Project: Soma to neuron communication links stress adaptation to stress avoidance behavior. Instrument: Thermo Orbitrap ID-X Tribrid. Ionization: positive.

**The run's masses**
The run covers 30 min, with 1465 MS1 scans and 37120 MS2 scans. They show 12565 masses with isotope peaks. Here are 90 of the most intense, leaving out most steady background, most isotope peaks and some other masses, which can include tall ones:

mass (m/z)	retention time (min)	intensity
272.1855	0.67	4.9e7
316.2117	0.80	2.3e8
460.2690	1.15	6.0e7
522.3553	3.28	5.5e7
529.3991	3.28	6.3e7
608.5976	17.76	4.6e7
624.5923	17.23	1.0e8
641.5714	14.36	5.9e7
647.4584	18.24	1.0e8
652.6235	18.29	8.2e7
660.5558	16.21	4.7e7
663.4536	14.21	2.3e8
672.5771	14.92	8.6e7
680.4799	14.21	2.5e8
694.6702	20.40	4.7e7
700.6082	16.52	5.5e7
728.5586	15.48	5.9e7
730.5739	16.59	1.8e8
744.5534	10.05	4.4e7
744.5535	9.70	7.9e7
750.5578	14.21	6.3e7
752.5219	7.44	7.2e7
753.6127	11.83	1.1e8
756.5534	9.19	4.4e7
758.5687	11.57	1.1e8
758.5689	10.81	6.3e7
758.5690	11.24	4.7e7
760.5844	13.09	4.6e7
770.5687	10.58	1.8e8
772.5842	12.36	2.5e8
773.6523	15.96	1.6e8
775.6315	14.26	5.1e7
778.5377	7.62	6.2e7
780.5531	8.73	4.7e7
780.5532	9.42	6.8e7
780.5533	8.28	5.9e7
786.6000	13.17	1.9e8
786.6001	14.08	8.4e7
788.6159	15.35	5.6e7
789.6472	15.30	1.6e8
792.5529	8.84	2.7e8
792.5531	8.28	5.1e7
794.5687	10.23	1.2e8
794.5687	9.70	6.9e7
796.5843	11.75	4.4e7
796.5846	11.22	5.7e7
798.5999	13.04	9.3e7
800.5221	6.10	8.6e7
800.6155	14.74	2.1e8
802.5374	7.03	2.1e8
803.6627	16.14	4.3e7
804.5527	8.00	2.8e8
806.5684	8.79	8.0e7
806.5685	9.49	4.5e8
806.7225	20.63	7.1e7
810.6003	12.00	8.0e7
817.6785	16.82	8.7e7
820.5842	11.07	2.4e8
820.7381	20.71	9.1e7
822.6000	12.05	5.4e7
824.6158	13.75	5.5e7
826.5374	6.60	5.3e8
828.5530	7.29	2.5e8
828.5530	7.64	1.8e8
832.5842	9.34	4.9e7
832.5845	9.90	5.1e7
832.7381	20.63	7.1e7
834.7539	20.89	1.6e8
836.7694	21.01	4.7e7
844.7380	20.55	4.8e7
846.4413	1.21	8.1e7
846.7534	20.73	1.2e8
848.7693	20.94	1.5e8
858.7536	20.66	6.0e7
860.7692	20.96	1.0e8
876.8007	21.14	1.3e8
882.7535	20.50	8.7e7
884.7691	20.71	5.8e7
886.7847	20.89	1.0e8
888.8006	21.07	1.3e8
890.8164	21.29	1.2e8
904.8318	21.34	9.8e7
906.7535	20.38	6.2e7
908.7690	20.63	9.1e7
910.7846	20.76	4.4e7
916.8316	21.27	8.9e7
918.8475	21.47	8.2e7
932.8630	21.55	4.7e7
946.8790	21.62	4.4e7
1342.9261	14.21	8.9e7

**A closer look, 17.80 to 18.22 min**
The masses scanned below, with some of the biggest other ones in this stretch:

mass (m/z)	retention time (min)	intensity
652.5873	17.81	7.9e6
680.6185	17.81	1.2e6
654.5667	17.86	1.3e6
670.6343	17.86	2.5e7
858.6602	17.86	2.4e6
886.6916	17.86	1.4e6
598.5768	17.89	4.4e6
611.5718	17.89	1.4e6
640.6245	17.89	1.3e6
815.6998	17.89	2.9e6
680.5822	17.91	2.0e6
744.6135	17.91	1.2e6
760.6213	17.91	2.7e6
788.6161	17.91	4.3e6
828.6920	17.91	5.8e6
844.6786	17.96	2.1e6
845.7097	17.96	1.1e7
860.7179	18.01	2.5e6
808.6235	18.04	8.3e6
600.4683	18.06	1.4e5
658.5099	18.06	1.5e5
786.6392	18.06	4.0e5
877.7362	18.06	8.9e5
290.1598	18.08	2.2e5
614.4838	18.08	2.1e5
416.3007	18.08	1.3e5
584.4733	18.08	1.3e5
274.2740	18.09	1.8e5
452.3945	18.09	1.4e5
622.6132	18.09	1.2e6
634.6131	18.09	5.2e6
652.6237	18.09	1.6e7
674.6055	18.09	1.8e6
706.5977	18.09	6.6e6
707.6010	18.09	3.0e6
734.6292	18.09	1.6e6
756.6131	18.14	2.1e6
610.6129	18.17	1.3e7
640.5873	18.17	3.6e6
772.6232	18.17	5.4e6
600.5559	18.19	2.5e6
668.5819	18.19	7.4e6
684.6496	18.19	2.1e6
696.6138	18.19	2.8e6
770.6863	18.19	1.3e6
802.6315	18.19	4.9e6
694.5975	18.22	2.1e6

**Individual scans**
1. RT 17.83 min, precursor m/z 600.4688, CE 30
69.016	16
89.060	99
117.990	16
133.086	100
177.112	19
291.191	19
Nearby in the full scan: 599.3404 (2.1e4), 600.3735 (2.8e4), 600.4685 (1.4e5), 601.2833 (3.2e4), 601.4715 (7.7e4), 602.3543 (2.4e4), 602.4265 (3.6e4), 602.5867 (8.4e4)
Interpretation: Likely Polidocanol, CCCCCCCCCCCCOCCOCCOCCOCCOCCOCCOCCOCCOCCO or a close isomer (C30H62O10, [M+NH4]+). Confidence 0.85. Class: Organooxygen compounds.
Annotated peaks:
  m/z 89.060 C4H9O2+
  m/z 133.086 C6H13O3+
  m/z 177.112 C8H17O4+

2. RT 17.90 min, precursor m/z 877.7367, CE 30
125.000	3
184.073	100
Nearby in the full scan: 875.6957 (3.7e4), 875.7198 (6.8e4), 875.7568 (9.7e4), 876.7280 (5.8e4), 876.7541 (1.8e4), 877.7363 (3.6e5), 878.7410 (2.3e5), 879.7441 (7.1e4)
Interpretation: Ion formula C49H102N2O8P+; adduct and structure open. Confidence 0.97.
Annotated peaks:
  m/z 184.073 C5H15NO4P+

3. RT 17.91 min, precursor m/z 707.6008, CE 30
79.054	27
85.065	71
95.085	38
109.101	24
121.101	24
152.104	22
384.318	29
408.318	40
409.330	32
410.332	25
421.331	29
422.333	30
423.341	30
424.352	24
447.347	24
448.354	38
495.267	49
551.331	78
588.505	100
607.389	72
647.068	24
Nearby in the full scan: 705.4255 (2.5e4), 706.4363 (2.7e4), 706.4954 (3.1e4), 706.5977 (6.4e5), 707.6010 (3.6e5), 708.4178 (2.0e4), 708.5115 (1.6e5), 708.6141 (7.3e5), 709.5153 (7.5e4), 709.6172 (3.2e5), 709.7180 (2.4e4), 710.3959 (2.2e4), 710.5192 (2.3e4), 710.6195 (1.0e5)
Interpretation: Ion formula probably C43H80NO6+. The selected precursor is its M+1 isotope peak.

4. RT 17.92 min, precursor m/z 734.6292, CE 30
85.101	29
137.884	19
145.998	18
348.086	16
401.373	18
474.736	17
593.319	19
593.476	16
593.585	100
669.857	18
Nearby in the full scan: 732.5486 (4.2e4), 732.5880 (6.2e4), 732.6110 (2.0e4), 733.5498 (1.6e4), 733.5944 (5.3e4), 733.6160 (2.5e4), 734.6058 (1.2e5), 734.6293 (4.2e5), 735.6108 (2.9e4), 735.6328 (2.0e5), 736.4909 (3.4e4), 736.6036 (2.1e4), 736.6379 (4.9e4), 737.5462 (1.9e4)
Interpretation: Ion formula probably C45H84NO6+. Confidence 0.73.
Annotated peaks:
  m/z 85.101 C6H13+
  m/z 593.476 C36H65O6+
  m/z 593.585 C39H77O3+

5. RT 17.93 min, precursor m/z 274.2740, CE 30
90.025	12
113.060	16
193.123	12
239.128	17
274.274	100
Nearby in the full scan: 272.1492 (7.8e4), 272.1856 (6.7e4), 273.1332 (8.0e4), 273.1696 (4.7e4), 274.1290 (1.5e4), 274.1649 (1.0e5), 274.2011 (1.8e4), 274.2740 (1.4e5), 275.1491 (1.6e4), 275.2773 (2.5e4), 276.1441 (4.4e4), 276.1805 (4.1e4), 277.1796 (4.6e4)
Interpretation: Ion formula probably C16H36NO2+. The spectrum may be mixed.

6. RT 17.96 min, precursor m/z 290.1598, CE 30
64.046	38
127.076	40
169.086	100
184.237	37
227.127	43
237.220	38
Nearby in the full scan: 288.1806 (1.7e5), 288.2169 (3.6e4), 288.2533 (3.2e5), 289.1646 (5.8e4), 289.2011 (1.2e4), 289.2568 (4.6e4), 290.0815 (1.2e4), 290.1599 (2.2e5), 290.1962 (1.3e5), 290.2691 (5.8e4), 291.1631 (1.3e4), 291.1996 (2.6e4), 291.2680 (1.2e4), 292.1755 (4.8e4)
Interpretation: Ion formula C13H24NO6+; adduct and structure open. This scan alone may not settle the call.

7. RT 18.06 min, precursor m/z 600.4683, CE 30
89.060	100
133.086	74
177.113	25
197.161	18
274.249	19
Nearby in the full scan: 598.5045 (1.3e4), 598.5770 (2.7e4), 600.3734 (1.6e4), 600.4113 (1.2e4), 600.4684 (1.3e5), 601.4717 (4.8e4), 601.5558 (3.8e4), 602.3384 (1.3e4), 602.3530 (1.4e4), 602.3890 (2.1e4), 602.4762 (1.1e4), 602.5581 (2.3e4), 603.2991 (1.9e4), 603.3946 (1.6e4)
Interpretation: Polidocanol, CCCCCCCCCCCCOCCOCCOCCOCCOCCOCCOCCOCCOCCO or a close isomer (C30H62O10, [M+NH4]+). Confidence 0.99.
Candidates for C30H62O10 [M+NH4]+, with the chance of each:
  0.41 Polidocanol, CCCCCCCCCCCCOCCOCCOCCOCCOCCOCCOCCOCCOCCO
  0.04 CCCCCCOCCOCCOCCOCCOCCOCCOCCOCCOCCOCCCCCC
  0.04 CCCCCCCOCCOCCOCCOCCOCCOCCOCCOCCOCCOCCCCC
  0.51 other
Annotated peaks:
  m/z 89.060 C4H9O2+
  m/z 133.086 C6H13O3+

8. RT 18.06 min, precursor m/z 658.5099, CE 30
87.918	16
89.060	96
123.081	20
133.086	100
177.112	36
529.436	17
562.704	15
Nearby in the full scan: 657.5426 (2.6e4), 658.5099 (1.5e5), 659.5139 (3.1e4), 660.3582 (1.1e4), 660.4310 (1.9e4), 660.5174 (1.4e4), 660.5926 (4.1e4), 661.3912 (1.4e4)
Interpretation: Likely formula C33H68O11 ([M+NH4]+, ion C33H72NO11+). Confidence 0.75.
Candidates for C33H68O11 [M+NH4]+, with the chance of each:
  0.22 C13-Alcohol-10-ethoxylate, CCCCCCCCCCCCCOCCOCCOCCOCCOCCOCCOCCOCCOCCOCCO
  0.20 CCCCCCCCCCCC(C)OCCOCCOCCOCCOCCOCCOCCOCCOCCOCCO
  0.05 CC(C)CCCCCCCCCCOCCOCCOCCOCCOCCOCCOCCOCCOCCOCCO
  0.53 other
Annotated peaks:
  m/z 89.060 C4H9O2+
  m/z 123.081 C8H11O+
  m/z 133.086 C6H13O3+
  m/z 177.112 C8H17O4+

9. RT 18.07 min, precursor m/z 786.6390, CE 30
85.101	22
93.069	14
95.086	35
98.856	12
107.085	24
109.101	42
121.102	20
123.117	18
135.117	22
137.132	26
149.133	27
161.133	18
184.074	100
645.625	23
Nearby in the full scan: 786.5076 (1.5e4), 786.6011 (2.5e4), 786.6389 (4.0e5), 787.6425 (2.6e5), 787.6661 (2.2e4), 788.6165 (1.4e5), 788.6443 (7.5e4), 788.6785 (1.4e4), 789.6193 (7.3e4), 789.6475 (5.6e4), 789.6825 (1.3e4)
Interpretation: Level 4: C45H89NO7P+.
Annotated peaks:
  m/z 85.101 C6H13+
  m/z 93.069 C7H9+
  m/z 95.086 C7H11+
  m/z 107.085 C8H11+
  m/z 109.101 C8H13+
  m/z 121.102 C9H13+
  m/z 123.117 C9H15+
  m/z 135.117 C10H15+
  m/z 137.132 C10H17+
  m/z 149.133 C11H17+
  m/z 161.133 C12H17+
  m/z 184.074 C5H15NO4P+

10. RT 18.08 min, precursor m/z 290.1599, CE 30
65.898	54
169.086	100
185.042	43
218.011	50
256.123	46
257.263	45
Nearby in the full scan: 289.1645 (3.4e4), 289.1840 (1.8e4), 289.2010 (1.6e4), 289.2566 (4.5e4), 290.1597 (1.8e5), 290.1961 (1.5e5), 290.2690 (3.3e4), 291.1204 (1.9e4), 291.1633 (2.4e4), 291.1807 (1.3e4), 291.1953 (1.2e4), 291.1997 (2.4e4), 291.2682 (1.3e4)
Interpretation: Ion formula probably C13H24NO6+. This scan alone may not settle the call. Much of the strong signal is not assigned to this ion. The spectrum may be mixed.

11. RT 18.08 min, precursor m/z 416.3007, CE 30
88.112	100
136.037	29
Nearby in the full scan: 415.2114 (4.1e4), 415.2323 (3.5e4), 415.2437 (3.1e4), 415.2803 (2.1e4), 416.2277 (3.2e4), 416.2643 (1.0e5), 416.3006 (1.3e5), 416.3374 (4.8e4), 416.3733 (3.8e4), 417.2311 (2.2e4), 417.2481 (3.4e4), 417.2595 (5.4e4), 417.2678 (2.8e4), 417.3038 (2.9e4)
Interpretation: Ion formula probably C22H42NO6+. This scan alone may not settle the call. Confidence 0.77. The spectrum may be mixed.
Annotated peaks:
  m/z 88.112 C5H14N+

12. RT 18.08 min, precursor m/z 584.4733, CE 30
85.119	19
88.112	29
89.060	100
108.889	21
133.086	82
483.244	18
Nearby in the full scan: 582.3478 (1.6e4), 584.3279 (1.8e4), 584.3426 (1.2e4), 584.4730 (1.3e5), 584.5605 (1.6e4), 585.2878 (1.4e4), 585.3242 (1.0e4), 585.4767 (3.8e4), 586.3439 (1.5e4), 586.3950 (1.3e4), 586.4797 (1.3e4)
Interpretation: Ion formula probably C30H66NO9+. Confidence 0.74.
Annotated peaks:
  m/z 89.060 C4H9O2+
  m/z 133.086 C6H13O3+

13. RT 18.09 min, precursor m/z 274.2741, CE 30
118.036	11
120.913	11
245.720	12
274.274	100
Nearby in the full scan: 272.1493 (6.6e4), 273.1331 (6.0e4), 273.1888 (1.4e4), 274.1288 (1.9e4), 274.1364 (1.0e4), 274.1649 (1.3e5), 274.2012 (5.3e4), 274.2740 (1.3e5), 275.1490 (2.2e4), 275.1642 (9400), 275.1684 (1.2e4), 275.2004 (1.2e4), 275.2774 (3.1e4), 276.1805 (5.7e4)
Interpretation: Ion formula probably C16H36NO2+. The spectrum may be mixed.

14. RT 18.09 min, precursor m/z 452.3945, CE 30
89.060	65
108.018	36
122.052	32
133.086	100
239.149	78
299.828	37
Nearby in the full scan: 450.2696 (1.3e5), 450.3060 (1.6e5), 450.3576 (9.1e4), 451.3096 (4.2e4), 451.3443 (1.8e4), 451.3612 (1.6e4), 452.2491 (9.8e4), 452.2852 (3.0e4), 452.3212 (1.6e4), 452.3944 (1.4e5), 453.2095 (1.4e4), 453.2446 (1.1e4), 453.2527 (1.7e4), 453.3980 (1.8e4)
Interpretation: Tentatively CCCCCCCCCCCCCCOCCOCCOCCOCCOCCO or a related isomer (C24H50O6, [M+NH4]+). Confidence 0.52. Class: Organooxygen compounds. The spectrum may be mixed.
Annotated peaks:
  m/z 239.149 C10H23O6+

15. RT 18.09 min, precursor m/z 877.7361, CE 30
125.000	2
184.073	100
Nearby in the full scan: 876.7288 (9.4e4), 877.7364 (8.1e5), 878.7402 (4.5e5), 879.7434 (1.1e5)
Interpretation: Ion formula C49H102N2O8P+; adduct and structure open. Confidence 0.97.
Annotated peaks:
  m/z 184.073 C5H15NO4P+

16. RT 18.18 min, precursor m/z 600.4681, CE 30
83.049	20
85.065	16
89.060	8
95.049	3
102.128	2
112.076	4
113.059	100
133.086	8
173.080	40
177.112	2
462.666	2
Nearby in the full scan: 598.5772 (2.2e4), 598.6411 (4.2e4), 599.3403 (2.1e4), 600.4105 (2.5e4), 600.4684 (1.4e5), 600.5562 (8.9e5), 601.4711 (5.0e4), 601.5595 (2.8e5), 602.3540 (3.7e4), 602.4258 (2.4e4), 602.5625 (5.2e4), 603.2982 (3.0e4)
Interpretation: Likely Polidocanol, CCCCCCCCCCCCOCCOCCOCCOCCOCCOCCOCCOCCOCCO or a close isomer (C30H62O10, [M+NH4]+). Confidence 0.70. The spectrum may be mixed.
Annotated peaks:
  m/z 83.049 C5H7O+
  m/z 85.065 C5H9O+
  m/z 89.060 C4H9O2+
  m/z 113.059 C6H9O2+
  m/z 133.086 C6H13O3+
  m/z 173.080 C8H13O4+

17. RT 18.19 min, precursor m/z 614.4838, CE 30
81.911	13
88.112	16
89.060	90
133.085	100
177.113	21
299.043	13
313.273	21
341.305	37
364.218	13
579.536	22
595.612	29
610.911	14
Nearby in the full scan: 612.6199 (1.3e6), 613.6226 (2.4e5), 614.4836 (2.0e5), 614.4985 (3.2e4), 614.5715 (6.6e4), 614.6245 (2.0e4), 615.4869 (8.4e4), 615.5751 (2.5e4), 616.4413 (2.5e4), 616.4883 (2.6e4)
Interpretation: Tentatively CCCCCCCCCCCCCOCCOCCOCCOCCOCCOCCOCCOCCOCCO or a related isomer (C31H64O10, [M+NH4]+). Confidence 0.51.
Candidates for C31H64O10 [M+NH4]+, with the chance of each:
  0.35 CCCCCCCCCCCCCOCCOCCOCCOCCOCCOCCOCCOCCOCCO
  0.65 other
Annotated peaks:
  m/z 89.060 C4H9O2+
  m/z 133.085 C6H13O3+
  m/z 313.273 C19H37O3+

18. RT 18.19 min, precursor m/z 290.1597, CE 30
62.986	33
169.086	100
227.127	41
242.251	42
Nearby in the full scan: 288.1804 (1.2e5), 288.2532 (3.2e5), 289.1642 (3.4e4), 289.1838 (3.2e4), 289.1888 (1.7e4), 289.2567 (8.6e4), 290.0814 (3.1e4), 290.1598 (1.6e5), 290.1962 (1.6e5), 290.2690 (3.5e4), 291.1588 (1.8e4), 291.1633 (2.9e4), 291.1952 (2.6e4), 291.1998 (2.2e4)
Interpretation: Ion formula probably C13H24NO6+. Confidence 0.54. The spectrum may be mixed.
Annotated peaks:
  m/z 169.086 C9H13O3+
  m/z 227.127 C12H19O4+ loss of CH5NO2

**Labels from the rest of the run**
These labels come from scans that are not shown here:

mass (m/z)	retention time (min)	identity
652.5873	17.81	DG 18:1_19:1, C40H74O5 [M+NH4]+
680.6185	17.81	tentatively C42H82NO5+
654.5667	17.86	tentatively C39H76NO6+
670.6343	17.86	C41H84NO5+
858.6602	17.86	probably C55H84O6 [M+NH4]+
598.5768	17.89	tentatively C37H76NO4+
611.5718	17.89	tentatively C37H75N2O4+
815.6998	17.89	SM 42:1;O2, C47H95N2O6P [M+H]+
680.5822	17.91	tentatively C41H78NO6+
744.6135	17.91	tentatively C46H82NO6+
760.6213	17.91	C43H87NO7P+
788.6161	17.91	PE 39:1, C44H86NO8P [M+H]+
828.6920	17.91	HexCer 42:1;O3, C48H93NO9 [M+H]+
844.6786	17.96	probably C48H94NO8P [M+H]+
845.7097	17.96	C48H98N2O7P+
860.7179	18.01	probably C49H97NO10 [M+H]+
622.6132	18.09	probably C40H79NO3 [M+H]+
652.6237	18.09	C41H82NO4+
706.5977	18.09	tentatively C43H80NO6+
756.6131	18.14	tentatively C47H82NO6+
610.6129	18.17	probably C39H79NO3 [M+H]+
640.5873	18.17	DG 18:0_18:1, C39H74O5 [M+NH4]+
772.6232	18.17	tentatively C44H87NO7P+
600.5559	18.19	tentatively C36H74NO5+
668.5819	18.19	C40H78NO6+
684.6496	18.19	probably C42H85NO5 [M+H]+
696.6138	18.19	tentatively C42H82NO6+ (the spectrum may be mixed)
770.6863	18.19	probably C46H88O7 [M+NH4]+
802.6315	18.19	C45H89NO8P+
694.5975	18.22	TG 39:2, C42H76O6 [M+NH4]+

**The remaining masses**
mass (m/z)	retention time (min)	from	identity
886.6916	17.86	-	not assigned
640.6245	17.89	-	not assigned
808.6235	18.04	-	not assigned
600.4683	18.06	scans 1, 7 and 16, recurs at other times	likely Polidocanol or an isomer, C30H62O10 [M+NH4]+, usually a lab contaminant (perhaps background, or a peak's tail)
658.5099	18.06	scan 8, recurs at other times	probably C33H68O11 [M+NH4]+ (perhaps background, or a peak's tail)
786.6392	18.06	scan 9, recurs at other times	C45H89NO7P+ (perhaps background, or a peak's tail)
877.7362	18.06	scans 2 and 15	C49H102N2O8P+
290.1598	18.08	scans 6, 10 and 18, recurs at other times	probably C13H24NO6+ (perhaps background, or a peak's tail)
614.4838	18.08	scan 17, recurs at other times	tentatively CCCCCCCCCCCCCOCCOCCOCCOCCOCCOCCOCCOCCOCCO or an isomer, C31H64O10 [M+NH4]+, usually a lab contaminant (perhaps background, or a peak's tail)
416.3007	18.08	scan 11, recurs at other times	tentatively C22H42NO6+ (the spectrum may be mixed) (perhaps background, or a peak's tail)
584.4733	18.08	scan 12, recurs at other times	tentatively C30H66NO9+ (perhaps background, or a peak's tail)
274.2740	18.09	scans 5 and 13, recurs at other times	tentatively C16H36NO2+ (the spectrum may be mixed) (perhaps background, or a peak's tail)
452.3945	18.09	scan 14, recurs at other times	tentatively CCCCCCCCCCCCCCOCCOCCOCCOCCOCCO or an isomer, C24H50O6 [M+NH4]+ (the spectrum may be mixed), usually a lab contaminant (perhaps background, or a peak's tail)
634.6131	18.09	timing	probably [M+H-H2O]+ of the molecule that gives 652.6237 (C41H81NO4)
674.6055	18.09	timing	probably [M+Na]+ of the molecule that gives 652.6237 (C41H81NO4)
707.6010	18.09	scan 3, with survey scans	probably an isotope peak of 706.5977
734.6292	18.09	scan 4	tentatively C45H84NO6+

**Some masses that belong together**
- At 18.09 min, 3 masses probably come from one molecule, C41H81NO4: 652.6237 [M+H]+, 674.6055 [M+Na]+ and 634.6131 [M+H-H2O]+.